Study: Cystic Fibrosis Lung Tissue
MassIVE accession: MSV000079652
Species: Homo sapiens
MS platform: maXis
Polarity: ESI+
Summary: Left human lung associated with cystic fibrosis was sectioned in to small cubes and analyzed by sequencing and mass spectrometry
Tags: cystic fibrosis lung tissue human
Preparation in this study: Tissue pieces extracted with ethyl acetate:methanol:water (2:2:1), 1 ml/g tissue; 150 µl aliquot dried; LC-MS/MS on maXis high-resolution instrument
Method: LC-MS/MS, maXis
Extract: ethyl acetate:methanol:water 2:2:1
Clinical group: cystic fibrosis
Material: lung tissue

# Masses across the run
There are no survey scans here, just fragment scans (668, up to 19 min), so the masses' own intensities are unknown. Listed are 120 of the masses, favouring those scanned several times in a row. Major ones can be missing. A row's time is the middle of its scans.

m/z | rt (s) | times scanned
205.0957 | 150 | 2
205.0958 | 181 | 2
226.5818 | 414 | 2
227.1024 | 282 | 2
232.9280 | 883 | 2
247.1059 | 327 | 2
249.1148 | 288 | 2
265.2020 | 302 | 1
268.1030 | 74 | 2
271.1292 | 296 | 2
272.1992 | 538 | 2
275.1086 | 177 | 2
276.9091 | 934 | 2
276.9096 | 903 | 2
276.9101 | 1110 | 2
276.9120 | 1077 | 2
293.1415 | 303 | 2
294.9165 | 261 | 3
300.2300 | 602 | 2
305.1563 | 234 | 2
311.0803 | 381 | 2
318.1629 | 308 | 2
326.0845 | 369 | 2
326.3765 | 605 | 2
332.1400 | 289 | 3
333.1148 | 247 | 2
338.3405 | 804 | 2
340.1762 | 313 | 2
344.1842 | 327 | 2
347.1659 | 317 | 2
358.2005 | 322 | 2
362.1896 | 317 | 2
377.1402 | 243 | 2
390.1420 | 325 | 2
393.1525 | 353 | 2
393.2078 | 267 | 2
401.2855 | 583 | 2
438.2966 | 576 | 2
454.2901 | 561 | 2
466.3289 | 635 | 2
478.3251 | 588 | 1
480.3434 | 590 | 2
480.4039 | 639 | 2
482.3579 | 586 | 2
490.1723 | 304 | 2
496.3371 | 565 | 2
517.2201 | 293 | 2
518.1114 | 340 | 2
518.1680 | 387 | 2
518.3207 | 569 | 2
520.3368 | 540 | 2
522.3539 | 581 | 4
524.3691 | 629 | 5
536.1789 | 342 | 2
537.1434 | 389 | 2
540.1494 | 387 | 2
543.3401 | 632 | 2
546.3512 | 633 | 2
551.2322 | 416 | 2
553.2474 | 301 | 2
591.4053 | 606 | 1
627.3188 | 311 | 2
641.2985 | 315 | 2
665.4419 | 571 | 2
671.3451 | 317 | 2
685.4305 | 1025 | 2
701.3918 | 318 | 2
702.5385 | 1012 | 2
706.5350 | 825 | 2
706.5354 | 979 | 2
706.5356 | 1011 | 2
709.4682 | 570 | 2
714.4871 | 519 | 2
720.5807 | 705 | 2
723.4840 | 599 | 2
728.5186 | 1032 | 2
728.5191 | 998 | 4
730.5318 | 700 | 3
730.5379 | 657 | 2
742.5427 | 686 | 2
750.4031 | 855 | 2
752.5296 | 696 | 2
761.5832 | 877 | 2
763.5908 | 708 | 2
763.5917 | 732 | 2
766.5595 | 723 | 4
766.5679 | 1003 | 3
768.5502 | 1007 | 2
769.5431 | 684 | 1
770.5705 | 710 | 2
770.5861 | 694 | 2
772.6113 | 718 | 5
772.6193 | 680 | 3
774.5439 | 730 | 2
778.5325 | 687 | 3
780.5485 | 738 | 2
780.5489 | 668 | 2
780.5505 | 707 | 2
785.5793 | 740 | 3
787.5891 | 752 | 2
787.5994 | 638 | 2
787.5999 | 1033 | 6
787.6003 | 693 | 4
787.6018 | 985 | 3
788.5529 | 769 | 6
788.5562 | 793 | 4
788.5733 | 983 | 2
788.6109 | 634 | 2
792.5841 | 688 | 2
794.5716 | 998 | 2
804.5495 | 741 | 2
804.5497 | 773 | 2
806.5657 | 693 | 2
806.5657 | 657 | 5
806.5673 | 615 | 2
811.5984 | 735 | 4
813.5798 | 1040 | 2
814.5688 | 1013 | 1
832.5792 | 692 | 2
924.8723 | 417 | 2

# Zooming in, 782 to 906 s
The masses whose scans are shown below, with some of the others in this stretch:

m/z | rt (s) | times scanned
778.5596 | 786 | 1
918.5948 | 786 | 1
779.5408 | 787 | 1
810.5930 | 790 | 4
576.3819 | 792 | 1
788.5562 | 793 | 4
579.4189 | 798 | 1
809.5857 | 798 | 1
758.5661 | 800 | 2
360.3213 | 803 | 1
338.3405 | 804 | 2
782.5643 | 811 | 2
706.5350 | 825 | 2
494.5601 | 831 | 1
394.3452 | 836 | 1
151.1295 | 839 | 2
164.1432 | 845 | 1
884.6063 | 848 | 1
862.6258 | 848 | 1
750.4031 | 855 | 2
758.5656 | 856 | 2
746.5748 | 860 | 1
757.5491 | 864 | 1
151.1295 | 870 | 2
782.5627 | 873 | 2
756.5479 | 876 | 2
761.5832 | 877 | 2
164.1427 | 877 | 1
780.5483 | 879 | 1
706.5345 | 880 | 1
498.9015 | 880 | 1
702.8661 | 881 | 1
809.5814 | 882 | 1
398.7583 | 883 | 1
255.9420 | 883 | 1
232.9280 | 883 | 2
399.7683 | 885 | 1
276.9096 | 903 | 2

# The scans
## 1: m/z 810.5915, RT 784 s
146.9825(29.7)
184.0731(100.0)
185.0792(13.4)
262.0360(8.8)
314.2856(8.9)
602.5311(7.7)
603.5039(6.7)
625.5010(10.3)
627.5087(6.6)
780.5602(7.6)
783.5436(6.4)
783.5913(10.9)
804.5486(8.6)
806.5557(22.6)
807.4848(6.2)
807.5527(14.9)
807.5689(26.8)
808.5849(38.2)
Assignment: Ion formula C46H85NO8P+; adduct and structure open. A better scan would help confirm this.

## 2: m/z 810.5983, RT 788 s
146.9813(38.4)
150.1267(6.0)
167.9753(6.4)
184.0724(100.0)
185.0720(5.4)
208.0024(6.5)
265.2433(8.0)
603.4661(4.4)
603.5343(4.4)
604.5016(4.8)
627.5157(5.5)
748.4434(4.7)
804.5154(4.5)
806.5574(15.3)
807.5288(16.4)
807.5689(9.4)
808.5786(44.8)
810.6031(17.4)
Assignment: Likely formula C46H84NO8P ([M+H]+, ion C46H85NO8P+).

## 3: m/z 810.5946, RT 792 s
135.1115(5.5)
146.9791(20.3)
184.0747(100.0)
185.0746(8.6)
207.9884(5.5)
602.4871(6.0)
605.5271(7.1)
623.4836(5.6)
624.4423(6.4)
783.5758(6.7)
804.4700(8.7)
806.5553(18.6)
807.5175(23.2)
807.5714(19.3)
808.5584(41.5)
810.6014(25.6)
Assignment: Likely formula C46H84NO8P ([M+H]+, ion C46H85NO8P+).

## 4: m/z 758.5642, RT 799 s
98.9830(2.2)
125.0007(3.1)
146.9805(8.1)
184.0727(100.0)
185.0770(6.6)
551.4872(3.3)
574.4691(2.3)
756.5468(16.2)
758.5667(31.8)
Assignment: [M+H]+ of PC 34:2, C42H80NO8P.

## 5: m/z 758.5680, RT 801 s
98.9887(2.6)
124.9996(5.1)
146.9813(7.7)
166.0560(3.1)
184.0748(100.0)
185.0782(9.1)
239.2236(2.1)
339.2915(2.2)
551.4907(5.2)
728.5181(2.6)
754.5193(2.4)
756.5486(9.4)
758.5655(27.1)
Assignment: [M+H]+ of PC 34:2, C42H80NO8P.
Annotated peaks:
m/z 124.9996 C2H6O4P+
m/z 758.5655 C42H81NO8P+ (precursor)

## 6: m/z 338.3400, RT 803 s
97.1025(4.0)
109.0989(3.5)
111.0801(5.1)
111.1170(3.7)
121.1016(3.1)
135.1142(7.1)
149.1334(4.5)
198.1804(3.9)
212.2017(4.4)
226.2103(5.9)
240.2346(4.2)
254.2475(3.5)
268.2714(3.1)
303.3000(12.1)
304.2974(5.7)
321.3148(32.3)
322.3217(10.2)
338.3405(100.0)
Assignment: Probably FA 22:1 amide, C22H43NO, as [M+H]+.
Annotated peaks:
m/z 111.0801 C7H11O+
m/z 111.1170 C8H15+
m/z 121.1016 C9H13+
m/z 212.2017 C13H26NO+
m/z 254.2475 C16H32NO+ loss of C6H12
m/z 304.2974 C21H38N+
m/z 321.3148 C22H41O+ loss of NH3
m/z 338.3405 C22H44NO+ (precursor)

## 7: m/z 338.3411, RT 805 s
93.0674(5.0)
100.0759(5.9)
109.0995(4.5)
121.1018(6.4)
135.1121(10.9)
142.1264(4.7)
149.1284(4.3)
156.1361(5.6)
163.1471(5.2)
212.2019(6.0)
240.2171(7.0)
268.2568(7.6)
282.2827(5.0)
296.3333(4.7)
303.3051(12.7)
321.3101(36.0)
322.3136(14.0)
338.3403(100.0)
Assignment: Ion formula C22H44NO+; adduct and structure open.

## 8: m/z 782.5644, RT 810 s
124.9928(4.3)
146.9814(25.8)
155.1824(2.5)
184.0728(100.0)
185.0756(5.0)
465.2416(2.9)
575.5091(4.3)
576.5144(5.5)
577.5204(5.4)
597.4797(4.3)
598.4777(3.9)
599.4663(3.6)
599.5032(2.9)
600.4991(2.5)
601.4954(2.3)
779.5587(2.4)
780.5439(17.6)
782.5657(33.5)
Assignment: Ion formula probably C44H81NO8P+. Class: Glycerophospholipids.
Annotated peaks:
m/z 597.4797 C32H70O7P+
m/z 782.5657 C44H81NO8P+ (precursor)

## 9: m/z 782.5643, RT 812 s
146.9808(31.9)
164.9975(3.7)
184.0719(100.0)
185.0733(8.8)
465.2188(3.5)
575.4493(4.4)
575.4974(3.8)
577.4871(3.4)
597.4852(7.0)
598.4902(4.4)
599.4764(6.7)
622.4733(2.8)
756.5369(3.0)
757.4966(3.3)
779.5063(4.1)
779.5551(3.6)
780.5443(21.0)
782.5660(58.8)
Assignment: Ion formula probably C44H81NO8P+. Class: Glycerophospholipids.
Annotated peaks:
m/z 598.4902 C35H69NO4P+
m/z 782.5660 C44H81NO8P+ (precursor)

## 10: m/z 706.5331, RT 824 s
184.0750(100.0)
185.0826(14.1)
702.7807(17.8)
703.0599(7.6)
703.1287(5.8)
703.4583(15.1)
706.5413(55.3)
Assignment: Probably PC 30:0, C38H76NO8P, as [M+H]+. A better scan would help confirm this.
Annotated peaks:
m/z 185.0826 C12H11NO+•
m/z 706.5413 C38H77NO8P+ (precursor)

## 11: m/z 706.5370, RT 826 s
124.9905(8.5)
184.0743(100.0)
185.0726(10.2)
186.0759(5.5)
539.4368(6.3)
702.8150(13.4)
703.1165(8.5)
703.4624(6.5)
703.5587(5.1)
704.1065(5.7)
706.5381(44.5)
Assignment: Fragments are those of a phosphatidylcholine. Mass fits PC 30:0, C38H76NO8P, as [M+H]+.

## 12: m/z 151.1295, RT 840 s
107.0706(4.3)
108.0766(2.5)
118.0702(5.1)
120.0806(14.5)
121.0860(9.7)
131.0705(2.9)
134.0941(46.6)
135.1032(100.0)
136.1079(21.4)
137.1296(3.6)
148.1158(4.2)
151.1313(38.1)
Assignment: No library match. Formula: undetermined.

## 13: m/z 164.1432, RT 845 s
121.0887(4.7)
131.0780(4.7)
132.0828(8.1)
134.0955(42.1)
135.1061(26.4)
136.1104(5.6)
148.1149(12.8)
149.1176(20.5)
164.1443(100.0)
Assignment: Ion formula probably C11H18N+. This spectrum alone may not be enough to confirm it.

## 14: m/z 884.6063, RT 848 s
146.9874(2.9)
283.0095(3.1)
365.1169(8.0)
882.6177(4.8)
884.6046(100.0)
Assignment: Ion formula C46H87NNaO13+; adduct and structure open. Another ion of the same compound would help confirm this.

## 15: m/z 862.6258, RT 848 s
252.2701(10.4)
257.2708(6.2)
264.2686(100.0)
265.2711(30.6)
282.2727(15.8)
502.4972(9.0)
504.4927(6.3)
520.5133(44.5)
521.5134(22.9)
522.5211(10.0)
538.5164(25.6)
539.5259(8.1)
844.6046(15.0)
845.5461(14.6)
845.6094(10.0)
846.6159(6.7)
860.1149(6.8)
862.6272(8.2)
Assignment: [M+H]+ of Hex2Cer 34:1;O2, C46H87NO13.
Annotated peaks:
m/z 264.2686 C18H34N+
m/z 502.4972 C34H64NO+
m/z 522.5211 C34H68NO2+
m/z 538.5164 C34H68NO3+
m/z 862.6272 C46H88NO13+ (precursor)

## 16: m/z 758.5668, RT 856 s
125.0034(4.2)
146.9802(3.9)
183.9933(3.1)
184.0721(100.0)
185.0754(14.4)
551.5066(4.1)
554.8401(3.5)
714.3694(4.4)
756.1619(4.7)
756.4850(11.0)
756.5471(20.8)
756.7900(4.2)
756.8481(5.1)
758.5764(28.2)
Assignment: Probably PC 34:2, C42H80NO8P, as [M+H]+. A better scan would help confirm this.

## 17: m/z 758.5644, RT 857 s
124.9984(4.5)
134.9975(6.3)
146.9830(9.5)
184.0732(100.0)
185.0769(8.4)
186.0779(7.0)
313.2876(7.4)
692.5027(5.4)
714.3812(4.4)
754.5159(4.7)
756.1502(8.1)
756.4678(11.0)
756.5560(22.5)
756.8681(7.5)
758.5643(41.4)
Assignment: Probably PC 34:2, C42H80NO8P, as [M+H]+.
Annotated peaks:
m/z 124.9984 C2H6O4P+
m/z 146.9830 C4H4O4P+
m/z 313.2876 C23H37+
m/z 692.5027 C40H71NO6P+
m/z 758.5643 C42H81NO8P+ (precursor)

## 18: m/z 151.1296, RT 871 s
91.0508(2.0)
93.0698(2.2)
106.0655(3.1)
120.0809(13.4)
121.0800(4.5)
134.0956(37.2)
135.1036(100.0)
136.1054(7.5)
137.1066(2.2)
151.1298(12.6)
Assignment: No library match. Formula: undetermined.

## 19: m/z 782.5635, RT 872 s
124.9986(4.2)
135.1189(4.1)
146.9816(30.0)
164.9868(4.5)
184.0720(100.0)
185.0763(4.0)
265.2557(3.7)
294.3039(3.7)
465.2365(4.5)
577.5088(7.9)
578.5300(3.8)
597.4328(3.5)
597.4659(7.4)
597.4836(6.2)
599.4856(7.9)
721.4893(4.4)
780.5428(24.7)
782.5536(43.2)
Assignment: Ion formula probably C44H81NO8P+. Class: Glycerophospholipids.
Annotated peaks:
m/z 124.9986 C2H6O4P+
m/z 597.4659 C35H66O5P+

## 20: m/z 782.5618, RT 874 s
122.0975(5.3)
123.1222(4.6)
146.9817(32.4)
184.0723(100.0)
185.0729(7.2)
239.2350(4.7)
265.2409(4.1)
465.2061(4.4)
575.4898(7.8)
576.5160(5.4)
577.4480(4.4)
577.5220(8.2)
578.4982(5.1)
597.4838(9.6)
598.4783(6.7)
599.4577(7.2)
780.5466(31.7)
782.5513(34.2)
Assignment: Ion formula probably C44H81NO8P+. Class: Glycerophospholipids.
Annotated peaks:
m/z 239.2350 C16H31O+

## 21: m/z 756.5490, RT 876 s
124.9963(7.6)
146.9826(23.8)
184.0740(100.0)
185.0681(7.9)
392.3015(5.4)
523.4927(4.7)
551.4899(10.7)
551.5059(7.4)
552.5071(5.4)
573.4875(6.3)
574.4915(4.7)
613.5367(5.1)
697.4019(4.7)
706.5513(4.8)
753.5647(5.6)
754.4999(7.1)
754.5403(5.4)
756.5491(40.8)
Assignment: Probably PC 34:3, C42H78NO8P, as [M+H]+.
Annotated peaks:
m/z 573.4875 C37H65O4+
m/z 574.4915 C33H69NO4P+
m/z 756.5491 C42H79NO8P+ (precursor)

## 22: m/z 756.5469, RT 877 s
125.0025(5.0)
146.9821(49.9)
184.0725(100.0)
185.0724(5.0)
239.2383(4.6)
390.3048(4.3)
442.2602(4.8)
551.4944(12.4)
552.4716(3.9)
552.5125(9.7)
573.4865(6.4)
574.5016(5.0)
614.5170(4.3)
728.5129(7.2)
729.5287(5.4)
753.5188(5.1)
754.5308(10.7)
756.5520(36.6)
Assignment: [M+H]+ of PC 34:3, C42H78NO8P.
Annotated peaks:
m/z 552.5125 C38H66NO+
m/z 573.4865 C37H65O4+
m/z 756.5520 C42H79NO8P+ (precursor)

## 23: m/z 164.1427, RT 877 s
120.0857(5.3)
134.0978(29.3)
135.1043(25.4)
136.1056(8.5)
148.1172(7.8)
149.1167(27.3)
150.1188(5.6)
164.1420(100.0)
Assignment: Ion formula probably C11H18N+. This spectrum alone may not be enough to confirm it.

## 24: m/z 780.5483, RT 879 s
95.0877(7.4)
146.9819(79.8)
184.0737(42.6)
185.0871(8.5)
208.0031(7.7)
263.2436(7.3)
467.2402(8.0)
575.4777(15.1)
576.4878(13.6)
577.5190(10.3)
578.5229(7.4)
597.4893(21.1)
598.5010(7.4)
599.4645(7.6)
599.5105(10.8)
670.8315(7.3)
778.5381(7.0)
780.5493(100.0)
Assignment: Probably PC 34:2, C42H80NO8P, as [M+Na]+.
Annotated peaks:
m/z 146.9819 C2H5NaO4P+
m/z 467.2402 C22H39NNaO6P+•
m/z 597.4893 C39H65O4+
m/z 780.5493 C42H80NNaO8P+ (precursor)

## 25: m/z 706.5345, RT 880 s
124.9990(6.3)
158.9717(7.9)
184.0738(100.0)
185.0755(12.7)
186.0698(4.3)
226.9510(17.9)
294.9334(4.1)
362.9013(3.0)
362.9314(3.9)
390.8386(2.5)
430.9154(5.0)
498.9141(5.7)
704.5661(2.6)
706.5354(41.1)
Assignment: phosphatidylcholine; PC 30:0; C38H76NO8P; [M+H]+.
Annotated peaks:
m/z 124.9990 C2H6O4P+
m/z 706.5354 C38H77NO8P+ (precursor)

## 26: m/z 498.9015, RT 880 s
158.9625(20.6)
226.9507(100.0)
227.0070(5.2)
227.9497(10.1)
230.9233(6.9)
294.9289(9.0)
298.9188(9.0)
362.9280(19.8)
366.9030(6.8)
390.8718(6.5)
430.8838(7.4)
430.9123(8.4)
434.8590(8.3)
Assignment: Likely salt cluster ion.

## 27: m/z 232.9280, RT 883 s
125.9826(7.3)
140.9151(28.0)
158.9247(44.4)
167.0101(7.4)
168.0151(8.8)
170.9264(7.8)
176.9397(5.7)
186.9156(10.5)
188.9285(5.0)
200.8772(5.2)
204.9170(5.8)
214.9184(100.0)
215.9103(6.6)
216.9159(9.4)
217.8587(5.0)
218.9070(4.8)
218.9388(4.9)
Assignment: Likely inorganic or metal-containing ion. A better scan would help confirm this.

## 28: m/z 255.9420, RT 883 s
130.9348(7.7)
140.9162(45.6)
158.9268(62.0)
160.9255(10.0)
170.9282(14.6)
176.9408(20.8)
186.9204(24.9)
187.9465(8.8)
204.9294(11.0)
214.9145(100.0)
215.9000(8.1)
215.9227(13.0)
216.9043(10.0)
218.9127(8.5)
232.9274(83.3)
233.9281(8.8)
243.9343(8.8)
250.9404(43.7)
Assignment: Likely inorganic or metal-containing ion.

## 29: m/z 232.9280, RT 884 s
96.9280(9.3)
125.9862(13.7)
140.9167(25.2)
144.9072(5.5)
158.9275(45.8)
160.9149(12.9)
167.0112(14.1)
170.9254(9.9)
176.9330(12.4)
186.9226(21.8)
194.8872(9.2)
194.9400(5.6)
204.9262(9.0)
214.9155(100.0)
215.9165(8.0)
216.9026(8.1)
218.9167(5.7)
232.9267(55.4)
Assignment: Likely inorganic or metal-containing ion.

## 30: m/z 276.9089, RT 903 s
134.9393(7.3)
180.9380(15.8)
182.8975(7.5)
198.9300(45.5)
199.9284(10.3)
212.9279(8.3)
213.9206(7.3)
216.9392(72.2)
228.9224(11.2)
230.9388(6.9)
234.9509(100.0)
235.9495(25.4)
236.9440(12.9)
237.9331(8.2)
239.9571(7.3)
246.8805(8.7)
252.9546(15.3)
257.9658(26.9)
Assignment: Likely inorganic or metal-containing ion.

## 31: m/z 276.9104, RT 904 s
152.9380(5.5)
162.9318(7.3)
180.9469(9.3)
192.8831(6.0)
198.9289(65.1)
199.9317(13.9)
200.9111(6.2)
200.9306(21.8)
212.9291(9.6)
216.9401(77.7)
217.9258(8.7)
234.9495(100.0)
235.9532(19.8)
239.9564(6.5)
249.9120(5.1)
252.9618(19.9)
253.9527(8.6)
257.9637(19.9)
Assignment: Likely inorganic or metal-containing ion.

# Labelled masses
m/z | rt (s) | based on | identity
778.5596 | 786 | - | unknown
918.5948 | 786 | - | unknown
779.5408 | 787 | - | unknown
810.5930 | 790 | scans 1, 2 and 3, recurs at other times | probably C46H84NO8P [M+H]+ (perhaps background, or a peak's tail)
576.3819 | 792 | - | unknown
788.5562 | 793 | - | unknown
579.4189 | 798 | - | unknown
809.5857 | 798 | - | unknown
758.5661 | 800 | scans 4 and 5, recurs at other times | PC 34:2, C42H80NO8P [M+H]+ (perhaps background, or a peak's tail)
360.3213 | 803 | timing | probably [M+Na]+ of the molecule that gives 338.3405 (likely FA 22:1 amide), usually a lab contaminant
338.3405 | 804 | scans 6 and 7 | likely FA 22:1 amide, C22H43NO [M+H]+, usually a lab contaminant
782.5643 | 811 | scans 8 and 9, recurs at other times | tentatively C44H81NO8P+ (perhaps background, or a peak's tail)
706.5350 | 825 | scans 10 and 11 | likely PC 30:0, C38H76NO8P [M+H]+
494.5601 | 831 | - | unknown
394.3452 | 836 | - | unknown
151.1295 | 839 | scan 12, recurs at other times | unknown (perhaps background, or a peak's tail)
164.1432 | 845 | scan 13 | tentatively C11H18N+
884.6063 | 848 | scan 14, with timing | probably [M+Na]+ of the molecule that gives 862.6258 (Hex2Cer 34:1;O2)
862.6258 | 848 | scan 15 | Hex2Cer 34:1;O2, C46H87NO13 [M+H]+
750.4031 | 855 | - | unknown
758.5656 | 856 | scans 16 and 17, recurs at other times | likely PC 34:2, C42H80NO8P [M+H]+ (perhaps background, or a peak's tail)
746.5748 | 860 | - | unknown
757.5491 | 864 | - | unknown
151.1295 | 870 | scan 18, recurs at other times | unknown (perhaps background, or a peak's tail)
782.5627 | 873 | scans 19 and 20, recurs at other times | tentatively C44H81NO8P+ (perhaps background, or a peak's tail)
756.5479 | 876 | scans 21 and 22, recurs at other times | likely PC 34:3, C42H78NO8P [M+H]+ (perhaps background, or a peak's tail)
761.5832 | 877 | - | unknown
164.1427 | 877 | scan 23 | tentatively C11H18N+
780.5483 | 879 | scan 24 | likely PC 34:2, C42H80NO8P [M+Na]+
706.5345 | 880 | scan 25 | PC 30:0, C38H76NO8P [M+H]+
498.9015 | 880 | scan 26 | probably a salt cluster ion
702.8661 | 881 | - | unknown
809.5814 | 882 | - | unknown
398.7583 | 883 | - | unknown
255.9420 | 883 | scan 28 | probably an inorganic or metal-containing ion
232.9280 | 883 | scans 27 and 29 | probably an inorganic or metal-containing ion
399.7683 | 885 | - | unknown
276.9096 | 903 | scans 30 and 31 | probably an inorganic or metal-containing ion

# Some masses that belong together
- At 804 s, 2 masses probably come from one molecule, likely FA 22:1 amide (C22H43NO), usually a lab contaminant: 338.3405 [M+H]+ and 360.3213 [M+Na]+.
- At 848 s, 2 masses probably come from one molecule, Hex2Cer 34:1;O2 (C46H87NO13): 862.6258 [M+H]+ and 884.6063 [M+Na]+.